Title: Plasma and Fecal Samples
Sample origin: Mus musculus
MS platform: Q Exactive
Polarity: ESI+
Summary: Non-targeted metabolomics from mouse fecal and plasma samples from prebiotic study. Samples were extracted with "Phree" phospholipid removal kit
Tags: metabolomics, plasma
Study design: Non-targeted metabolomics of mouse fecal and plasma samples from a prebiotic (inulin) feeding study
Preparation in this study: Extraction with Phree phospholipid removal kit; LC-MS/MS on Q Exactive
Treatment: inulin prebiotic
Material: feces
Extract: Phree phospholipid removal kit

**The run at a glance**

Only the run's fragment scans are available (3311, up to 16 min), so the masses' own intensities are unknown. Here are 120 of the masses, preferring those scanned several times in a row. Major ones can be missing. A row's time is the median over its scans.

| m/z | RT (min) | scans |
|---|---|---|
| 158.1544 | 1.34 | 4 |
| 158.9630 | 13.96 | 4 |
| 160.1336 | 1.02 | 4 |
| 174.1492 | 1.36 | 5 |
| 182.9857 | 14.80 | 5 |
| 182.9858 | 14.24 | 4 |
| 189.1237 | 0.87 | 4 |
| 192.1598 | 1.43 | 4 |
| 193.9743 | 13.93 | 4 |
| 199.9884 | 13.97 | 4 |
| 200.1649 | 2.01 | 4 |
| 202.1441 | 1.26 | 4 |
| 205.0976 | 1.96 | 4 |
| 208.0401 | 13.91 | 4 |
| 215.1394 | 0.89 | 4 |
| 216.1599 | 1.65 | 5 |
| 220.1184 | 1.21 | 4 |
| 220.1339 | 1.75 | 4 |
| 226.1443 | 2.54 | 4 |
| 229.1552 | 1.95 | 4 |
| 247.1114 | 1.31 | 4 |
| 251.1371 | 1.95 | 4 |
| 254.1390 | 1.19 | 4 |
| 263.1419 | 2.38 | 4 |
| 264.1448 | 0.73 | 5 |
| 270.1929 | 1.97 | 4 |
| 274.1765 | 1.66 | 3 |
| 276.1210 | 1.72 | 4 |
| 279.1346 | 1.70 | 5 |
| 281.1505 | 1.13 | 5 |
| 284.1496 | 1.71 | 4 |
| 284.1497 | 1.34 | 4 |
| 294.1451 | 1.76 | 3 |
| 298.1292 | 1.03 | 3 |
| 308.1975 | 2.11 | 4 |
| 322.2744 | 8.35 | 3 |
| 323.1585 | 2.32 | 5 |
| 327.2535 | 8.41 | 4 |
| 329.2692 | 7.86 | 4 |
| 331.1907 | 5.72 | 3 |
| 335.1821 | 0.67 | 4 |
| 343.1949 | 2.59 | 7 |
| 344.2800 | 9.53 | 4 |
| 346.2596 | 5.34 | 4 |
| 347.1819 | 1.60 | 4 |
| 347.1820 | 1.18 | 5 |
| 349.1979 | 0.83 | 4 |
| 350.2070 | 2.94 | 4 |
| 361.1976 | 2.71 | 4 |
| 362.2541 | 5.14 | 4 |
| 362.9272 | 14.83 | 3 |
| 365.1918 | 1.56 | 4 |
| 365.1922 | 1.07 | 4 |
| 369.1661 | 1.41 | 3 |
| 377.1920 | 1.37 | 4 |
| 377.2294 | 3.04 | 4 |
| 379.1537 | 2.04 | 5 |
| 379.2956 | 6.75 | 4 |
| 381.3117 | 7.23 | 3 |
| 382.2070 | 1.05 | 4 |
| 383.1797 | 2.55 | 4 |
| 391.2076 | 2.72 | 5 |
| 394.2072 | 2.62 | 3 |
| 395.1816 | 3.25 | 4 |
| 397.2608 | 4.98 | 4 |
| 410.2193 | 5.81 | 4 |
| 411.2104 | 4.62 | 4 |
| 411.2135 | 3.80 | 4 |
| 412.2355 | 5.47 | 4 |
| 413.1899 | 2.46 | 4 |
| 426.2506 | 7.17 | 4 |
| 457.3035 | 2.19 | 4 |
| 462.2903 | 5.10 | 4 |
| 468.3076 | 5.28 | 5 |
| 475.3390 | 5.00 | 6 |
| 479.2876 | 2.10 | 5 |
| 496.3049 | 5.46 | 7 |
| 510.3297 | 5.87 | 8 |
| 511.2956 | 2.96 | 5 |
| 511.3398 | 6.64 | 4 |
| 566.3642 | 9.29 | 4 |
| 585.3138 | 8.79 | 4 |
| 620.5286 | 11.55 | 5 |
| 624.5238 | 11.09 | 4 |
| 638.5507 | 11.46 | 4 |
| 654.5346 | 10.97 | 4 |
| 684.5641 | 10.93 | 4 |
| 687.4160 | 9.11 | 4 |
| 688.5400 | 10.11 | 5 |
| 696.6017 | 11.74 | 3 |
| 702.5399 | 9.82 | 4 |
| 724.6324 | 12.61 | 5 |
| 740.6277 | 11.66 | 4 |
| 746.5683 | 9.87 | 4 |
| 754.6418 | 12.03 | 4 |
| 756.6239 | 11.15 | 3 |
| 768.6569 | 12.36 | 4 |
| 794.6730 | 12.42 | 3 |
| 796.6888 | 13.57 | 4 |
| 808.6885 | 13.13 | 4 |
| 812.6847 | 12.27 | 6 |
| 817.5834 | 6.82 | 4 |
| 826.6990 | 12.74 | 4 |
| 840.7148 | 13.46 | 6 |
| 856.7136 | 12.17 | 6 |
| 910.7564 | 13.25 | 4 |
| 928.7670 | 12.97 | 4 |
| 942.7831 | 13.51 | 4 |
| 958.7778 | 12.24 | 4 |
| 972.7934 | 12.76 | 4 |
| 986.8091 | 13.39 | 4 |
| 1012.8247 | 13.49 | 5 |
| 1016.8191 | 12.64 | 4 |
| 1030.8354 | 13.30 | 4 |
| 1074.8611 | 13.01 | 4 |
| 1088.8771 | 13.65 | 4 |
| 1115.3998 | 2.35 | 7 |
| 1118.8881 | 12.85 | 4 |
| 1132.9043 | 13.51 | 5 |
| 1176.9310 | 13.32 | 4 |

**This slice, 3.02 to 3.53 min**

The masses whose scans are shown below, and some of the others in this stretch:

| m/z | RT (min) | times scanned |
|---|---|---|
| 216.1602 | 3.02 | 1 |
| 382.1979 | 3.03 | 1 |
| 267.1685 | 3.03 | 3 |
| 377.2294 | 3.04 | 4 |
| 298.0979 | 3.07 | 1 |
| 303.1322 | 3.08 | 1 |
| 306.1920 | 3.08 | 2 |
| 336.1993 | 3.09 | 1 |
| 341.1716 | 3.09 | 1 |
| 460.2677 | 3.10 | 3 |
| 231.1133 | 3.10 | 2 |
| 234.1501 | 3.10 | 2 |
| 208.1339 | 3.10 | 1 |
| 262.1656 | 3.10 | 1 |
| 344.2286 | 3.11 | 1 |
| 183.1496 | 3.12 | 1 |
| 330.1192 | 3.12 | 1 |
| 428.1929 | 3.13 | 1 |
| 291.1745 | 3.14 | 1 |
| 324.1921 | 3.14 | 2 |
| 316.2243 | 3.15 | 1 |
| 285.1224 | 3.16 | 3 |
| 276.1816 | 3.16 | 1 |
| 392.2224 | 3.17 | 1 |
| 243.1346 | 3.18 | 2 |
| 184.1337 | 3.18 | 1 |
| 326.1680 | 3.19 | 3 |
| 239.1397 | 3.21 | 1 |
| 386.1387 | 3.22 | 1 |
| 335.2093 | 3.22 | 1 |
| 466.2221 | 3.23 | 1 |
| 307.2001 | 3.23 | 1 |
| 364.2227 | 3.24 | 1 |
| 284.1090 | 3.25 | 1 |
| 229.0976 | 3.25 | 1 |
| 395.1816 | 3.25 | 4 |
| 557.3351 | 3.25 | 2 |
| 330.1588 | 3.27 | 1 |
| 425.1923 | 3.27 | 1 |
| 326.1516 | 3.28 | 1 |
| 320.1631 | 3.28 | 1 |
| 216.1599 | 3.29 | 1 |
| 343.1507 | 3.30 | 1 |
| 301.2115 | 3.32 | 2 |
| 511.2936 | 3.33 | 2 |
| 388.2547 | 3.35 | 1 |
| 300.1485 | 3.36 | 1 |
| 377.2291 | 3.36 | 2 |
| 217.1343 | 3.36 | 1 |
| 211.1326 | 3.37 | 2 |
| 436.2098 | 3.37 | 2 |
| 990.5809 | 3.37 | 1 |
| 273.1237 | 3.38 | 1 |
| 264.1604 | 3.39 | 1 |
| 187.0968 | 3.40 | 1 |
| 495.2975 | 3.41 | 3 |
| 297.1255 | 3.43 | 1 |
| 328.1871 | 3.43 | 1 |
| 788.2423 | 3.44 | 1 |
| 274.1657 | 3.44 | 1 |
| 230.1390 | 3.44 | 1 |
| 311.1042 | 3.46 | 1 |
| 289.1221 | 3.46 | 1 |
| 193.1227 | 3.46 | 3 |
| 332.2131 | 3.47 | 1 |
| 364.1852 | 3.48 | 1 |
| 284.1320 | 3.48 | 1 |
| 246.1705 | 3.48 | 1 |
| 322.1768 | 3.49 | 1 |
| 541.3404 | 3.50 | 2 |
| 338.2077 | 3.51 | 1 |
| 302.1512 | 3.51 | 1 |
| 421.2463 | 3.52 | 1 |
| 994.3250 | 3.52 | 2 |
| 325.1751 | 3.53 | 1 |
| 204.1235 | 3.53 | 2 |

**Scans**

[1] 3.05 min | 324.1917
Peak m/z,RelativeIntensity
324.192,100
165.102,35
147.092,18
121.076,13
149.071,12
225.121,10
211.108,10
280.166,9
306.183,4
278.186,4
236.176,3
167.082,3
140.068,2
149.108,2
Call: C16H26N3O4+; most likely C16H25N3O4 as [M+H]+. No structure assigned. Likely class: Carboxylic acids and derivatives.

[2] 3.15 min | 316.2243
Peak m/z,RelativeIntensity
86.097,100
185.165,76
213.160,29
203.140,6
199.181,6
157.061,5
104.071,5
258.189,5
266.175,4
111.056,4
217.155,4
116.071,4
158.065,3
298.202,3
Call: C15H30N3O4+; most likely C15H29N3O4 as [M+H]+. No structure assigned. Likely class: Polypeptides.

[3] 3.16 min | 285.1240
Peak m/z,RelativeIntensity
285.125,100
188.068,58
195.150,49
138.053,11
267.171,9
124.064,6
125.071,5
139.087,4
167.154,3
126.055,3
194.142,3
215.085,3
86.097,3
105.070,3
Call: Low-mass fragments fit 125.071 C6H9N2O+, 86.097 C5H12N+. Formula: undetermined. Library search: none.

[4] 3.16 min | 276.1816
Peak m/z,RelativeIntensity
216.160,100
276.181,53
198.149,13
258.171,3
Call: C13H26NO5+; most likely C13H25NO5 as [M+H]+. No structure assigned.

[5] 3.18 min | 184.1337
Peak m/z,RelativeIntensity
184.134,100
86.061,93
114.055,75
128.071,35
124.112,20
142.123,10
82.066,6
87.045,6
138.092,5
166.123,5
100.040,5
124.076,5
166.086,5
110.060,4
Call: The ion is C10H18NO2+.

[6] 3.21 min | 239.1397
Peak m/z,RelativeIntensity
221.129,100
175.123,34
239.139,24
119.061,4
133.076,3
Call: C12H19N2O3+; most likely C12H18N2O3 as [M+H]+. No structure assigned.

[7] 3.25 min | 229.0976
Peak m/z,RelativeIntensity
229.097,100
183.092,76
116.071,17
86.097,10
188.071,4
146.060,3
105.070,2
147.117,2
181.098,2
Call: Ion formula probably C13H13N2O2+.
Candidates for C13H12N2O2 [M+H]+, with the chance of each: CC1=NC(C(=O)O)Cc2c1[nH]c1ccccc21, p=0.32 | not listed, p=0.68

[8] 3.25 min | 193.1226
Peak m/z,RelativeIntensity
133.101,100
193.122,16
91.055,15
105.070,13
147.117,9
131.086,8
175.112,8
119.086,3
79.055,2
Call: The ion is C12H17O2+. May be an in-source fragment.

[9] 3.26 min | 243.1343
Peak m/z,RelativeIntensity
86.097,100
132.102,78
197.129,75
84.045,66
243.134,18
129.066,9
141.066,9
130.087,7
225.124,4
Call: The ion is C11H19N2O4+. Likely class: Carboxylic acids and derivatives.

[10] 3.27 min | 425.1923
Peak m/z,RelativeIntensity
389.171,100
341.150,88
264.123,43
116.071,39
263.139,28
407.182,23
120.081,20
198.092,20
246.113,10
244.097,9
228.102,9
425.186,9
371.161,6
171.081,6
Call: C20H29N2O8+; most likely C20H28N2O8 as [M+H]+. No structure assigned. Likely class: Carboxylic acids and derivatives.
Candidates for C20H28N2O8 [M+H]+, with the chance of each: O=C(CNC(Cc1ccccc1)C(=O)N1CCCC1C(=O)O)C(O)C(O)C(O)CO (in silico), p=0.13 | O=C(O)C1CCCN1C(=O)C(Cc1ccccc1)NCC1(O)OC(CO)C(O)C1O (in silico), p=0.04 | not listed, p=0.83

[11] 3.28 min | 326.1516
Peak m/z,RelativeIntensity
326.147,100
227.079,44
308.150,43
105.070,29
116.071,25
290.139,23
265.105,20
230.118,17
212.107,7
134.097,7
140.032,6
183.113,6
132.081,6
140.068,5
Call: Low-mass fragments fit 134.097 C9H12N+, 132.081 C9H10N+, 116.071 C5H10NO2+, 105.070 C8H9+. Formula: undetermined. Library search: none.

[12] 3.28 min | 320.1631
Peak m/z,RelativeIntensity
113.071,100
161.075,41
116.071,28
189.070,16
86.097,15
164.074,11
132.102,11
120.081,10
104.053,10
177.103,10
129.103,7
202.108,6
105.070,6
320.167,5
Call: C13H26N3O4S+; most likely C13H25N3O4S as [M+H]+. No structure assigned. Likely class: Carboxylic acids and derivatives.
Candidates for C13H25N3O4S [M+H]+, with the chance of each: Gly-Met-Leu, CSCCC(NC(=O)CN)C(=O)NC(CC(C)C)C(=O)O, p=0.08 | Gly-Met-Ile, CCC(C)C(NC(=O)C(CCSC)NC(=O)CN)C(=O)O, p=0.05 | not listed, p=0.87

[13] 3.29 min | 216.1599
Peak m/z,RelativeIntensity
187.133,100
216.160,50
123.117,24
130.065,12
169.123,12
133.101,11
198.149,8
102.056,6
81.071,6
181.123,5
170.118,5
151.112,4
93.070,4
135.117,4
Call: The ion is C11H22NO3+.

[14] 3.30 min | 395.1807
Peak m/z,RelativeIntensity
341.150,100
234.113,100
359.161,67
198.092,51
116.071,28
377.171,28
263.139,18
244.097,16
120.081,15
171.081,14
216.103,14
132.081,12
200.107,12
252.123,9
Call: The ion is C19H27N2O7+. Likely class: Carboxylic acids and derivatives.

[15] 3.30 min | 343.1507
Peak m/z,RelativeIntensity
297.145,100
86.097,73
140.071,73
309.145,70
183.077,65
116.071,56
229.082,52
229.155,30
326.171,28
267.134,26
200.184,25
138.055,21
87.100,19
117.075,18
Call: Mass differences fit CH2O2 to 297.145, C8H13NO5 to 140.071. Ion formula probably C15H23N2O7+. This ion alone may not settle the call.

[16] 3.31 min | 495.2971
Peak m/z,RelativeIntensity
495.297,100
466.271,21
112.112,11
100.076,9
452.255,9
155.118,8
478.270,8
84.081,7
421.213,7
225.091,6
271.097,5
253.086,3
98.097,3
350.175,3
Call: C28H39N4O4+; most likely C28H38N4O4 as [M+H]+. No structure assigned. Likely class: Macrolactams.
Candidates for C28H38N4O4 [M+H]+, with the chance of each: O=C1CC2NCCCNCCCCN(CCCN1)C(=O)CCc1ccc(O)c(c1)Oc1ccc2cc1 (in silico), p=0.18 | not listed, p=0.82

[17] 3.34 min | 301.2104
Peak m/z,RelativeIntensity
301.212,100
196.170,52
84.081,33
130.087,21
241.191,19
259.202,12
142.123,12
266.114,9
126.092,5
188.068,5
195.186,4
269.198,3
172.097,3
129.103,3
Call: C15H29N2O4+; most likely C15H28N2O4 as [M+H]+. No structure assigned. Likely class: Carboxylic acids and derivatives.
Candidates for C15H28N2O4 [M+H]+, with the chance of each: CCCCCCC(=O)NCCCCC(NC(C)=O)C(=O)O (in silico), p=0.15 | CC(=O)CCCCCNCCCCC(NC(C)=O)C(=O)O (in silico), p=0.03 | not listed, p=0.82

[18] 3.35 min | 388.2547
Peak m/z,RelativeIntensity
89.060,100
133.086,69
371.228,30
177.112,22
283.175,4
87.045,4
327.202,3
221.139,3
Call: C16H34O9, seen as [M+NH4]+; assigned to Octaethylene glycol, OCCOCCOCCOCCOCCOCCOCCOCCO. Likely class: Organooxygen compounds.
Candidates for C16H34O9 [M+NH4]+, with the chance of each: Octaethylene glycol, OCCOCCOCCOCCOCCOCCOCCOCCO, p=0.92 | not listed, p=0.08

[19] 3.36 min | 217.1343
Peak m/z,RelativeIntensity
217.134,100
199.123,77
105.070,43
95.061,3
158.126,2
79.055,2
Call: C13H17N2O+; most likely C13H16N2O as [M+H]+. No structure assigned.

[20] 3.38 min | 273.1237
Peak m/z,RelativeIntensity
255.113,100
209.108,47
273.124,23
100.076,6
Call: C15H17N2O3+; most likely C15H16N2O3 as [M+H]+. No structure assigned. Likely class: Carboxylic acids and derivatives.

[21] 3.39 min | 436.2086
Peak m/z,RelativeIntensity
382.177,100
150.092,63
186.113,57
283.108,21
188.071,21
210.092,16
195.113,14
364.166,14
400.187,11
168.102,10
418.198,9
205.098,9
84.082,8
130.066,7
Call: The ion is C21H30N3O7+. This ion alone may not settle the call.

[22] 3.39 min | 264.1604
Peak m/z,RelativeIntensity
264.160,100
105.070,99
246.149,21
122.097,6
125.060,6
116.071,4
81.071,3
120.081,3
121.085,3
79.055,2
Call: The ion is C15H22NO3+.

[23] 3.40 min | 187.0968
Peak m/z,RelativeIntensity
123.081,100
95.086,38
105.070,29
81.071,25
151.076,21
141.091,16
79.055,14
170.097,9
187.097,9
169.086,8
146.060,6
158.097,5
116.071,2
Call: The ion is C9H15O4+.

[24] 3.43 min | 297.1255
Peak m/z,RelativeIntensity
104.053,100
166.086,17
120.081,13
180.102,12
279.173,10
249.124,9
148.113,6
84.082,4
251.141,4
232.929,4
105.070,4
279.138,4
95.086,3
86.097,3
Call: Low-mass fragments fit 148.113 C10H14N+, 120.081 C8H10N+. Formula: undetermined. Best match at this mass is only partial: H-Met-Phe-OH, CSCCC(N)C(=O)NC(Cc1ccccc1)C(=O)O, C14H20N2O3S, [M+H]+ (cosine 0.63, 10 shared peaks).

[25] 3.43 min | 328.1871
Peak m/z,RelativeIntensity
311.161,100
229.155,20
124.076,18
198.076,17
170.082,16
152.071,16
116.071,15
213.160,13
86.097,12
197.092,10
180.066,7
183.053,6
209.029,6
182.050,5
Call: The ion is C15H26N3O5+. Likely class: Carboxylic acids and derivatives.

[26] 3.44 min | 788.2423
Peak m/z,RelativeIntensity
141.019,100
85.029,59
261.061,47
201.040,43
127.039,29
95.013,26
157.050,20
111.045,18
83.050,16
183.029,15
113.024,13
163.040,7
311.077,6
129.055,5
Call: C30H46NO23+; most likely C30H42O23 as [M+NH4]+. No structure assigned.

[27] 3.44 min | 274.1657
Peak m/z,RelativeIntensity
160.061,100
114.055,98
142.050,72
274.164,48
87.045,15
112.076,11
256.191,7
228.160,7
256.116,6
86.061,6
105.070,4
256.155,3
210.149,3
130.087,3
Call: C13H24NO5+; most likely C13H23NO5 as [M+H]+. No structure assigned. Likely class: Carboxylic acids and derivatives.
Candidates for C13H23NO5 [M+H]+, with the chance of each: CCCCCC(=O)CC(NCCCC(=O)O)C(=O)O (in silico), p=0.21 | not listed, p=0.79

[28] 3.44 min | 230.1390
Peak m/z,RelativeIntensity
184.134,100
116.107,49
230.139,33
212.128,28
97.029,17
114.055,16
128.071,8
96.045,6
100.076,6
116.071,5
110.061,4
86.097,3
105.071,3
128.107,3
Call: C11H20NO4+; most likely C11H19NO4 as [M+H]+. No structure assigned.

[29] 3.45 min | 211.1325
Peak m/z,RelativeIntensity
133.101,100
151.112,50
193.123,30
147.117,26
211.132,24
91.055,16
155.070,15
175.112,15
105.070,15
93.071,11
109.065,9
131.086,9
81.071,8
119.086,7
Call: [M+H]+, C12H18O3, CCC=CCC1C(=O)CCC1CC(=O)O, Jasmonic acid [level 2]. (Lipids and lipid-like molecules > Fatty Acyls)

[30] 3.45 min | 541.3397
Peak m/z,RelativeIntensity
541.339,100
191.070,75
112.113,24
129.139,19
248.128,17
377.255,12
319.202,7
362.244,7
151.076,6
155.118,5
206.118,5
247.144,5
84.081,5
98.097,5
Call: C30H45N4O5+; most likely C30H44N4O5 as [M+H]+. No structure assigned.

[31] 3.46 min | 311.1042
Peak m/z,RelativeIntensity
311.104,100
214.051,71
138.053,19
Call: C12H20N2NaO4S+; most likely C12H20N2O4S as [M+Na]+. No structure assigned. Likely class: Carboxylic acids and derivatives.
Candidates for C12H20N2O4S [M+Na]+, with the chance of each: CSCCC(NC(C)=O)C(=O)N1CCCC1C(=O)O (in silico), p=0.17 | not listed, p=0.83

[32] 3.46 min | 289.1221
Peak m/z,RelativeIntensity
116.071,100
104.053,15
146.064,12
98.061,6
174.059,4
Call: Comes out with scan 31, and together they fit one molecule, C12H20N2O4S, as [M+Na]+ there and [M+H]+ here. So this ion is probably C12H21N2O4S+.
Candidates for C12H20N2O4S [M+H]+, with the chance of each: CSCCC(NC(C)=O)C(=O)N1CCCC1C(=O)O (in silico), p=0.19 | not listed, p=0.81

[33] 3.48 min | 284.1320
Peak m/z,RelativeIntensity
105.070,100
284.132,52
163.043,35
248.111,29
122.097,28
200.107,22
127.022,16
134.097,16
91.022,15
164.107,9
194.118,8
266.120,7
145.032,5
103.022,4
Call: C14H22NO3S+; most likely C14H21NO3S as [M+H]+. No structure assigned.

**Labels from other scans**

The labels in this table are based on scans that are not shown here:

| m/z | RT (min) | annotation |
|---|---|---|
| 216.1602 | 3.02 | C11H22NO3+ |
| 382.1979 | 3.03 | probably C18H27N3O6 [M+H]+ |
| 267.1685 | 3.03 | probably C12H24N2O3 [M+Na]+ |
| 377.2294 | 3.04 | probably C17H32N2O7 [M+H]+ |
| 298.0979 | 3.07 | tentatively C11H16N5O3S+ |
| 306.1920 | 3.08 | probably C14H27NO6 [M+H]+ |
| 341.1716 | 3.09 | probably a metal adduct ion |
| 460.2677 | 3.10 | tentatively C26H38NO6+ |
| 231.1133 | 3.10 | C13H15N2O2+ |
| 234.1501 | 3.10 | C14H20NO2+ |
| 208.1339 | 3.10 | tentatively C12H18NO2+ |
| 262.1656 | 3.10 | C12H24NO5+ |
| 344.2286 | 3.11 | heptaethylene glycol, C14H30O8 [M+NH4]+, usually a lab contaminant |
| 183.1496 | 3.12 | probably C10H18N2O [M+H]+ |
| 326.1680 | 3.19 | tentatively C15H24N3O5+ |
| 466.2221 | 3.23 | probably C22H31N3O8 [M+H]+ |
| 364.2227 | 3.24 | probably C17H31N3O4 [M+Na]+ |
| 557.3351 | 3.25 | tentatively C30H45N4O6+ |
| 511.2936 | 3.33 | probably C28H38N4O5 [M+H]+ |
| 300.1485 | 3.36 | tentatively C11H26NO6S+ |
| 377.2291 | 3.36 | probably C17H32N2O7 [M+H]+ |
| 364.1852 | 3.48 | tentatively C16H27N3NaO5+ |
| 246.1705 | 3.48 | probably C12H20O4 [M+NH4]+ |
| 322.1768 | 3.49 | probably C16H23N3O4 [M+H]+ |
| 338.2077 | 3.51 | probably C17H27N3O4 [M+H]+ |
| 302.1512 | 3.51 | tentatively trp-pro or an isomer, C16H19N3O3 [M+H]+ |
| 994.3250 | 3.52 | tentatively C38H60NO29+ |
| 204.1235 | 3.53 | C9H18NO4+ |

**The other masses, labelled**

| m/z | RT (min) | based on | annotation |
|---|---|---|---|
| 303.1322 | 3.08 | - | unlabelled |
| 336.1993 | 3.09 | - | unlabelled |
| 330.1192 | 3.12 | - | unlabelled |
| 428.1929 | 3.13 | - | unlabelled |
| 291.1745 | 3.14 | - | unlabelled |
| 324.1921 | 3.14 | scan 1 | probably C16H25N3O4 [M+H]+ |
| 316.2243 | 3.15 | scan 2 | probably C15H29N3O4 [M+H]+ |
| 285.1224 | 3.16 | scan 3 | unlabelled |
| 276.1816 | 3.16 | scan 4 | probably C13H25NO5 [M+H]+ |
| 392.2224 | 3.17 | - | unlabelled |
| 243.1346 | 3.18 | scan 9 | C11H19N2O4+ |
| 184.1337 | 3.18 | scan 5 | C10H18NO2+ |
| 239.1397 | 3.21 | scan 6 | probably C12H18N2O3 [M+H]+ |
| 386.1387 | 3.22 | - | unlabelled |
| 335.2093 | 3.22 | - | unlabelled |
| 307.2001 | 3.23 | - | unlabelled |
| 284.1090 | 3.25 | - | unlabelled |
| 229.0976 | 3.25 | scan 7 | tentatively C13H13N2O2+ |
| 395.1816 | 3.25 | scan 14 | C19H27N2O7+ |
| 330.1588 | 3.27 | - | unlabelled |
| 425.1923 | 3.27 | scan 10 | probably C20H28N2O8 [M+H]+ |
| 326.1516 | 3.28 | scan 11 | unlabelled |
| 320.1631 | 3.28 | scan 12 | probably C13H25N3O4S [M+H]+ |
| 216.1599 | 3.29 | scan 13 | C11H22NO3+ |
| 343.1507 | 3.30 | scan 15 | tentatively C15H23N2O7+ |
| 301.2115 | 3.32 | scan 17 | probably C15H28N2O4 [M+H]+ |
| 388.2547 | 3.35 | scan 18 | Octaethylene glycol, C16H34O9 [M+NH4]+, usually a lab contaminant |
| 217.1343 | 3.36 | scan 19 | probably C13H16N2O [M+H]+ |
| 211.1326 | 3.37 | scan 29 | putatively Jasmonic acid, C12H18O3 [M+H]+ |
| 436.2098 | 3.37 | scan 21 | probably C21H30N3O7+ |
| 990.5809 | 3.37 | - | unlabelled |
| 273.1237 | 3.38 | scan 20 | probably C15H16N2O3 [M+H]+ |
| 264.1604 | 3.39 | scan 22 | C15H22NO3+ |
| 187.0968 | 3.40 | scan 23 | C9H15O4+ |
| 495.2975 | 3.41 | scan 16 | probably C28H38N4O4 [M+H]+ |
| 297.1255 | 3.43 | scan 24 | unlabelled |
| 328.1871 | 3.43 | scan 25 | C15H26N3O5+ |
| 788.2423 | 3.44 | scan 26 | probably C30H42O23 [M+NH4]+ |
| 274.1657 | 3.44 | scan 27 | probably C13H23NO5 [M+H]+ |
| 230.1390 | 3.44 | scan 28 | probably C11H19NO4 [M+H]+ |
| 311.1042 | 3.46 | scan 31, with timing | probably [M+Na]+ of the molecule that gives 289.1221 (C12H20N2O4S) |
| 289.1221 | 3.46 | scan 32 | probably C12H20N2O4S [M+H]+ |
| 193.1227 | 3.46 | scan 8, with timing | probably [M+H-2H2O]+ of the molecule that gives 246.1705 (C12H20O4) |
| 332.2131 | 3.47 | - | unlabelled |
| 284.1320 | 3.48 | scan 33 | probably C14H21NO3S [M+H]+ |
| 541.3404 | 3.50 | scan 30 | probably C30H44N4O5 [M+H]+ |
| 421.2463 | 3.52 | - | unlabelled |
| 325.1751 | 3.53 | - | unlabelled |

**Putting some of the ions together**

- At 3.46 min, 2 masses probably come from one molecule, C12H20N2O4S: 289.1221 [M+H]+ and 311.1042 [M+Na]+.
- At 3.48 min, 2 masses probably come from one molecule, C12H20O4: 246.1705 [M+NH4]+ and 193.1227 [M+H-2H2O]+.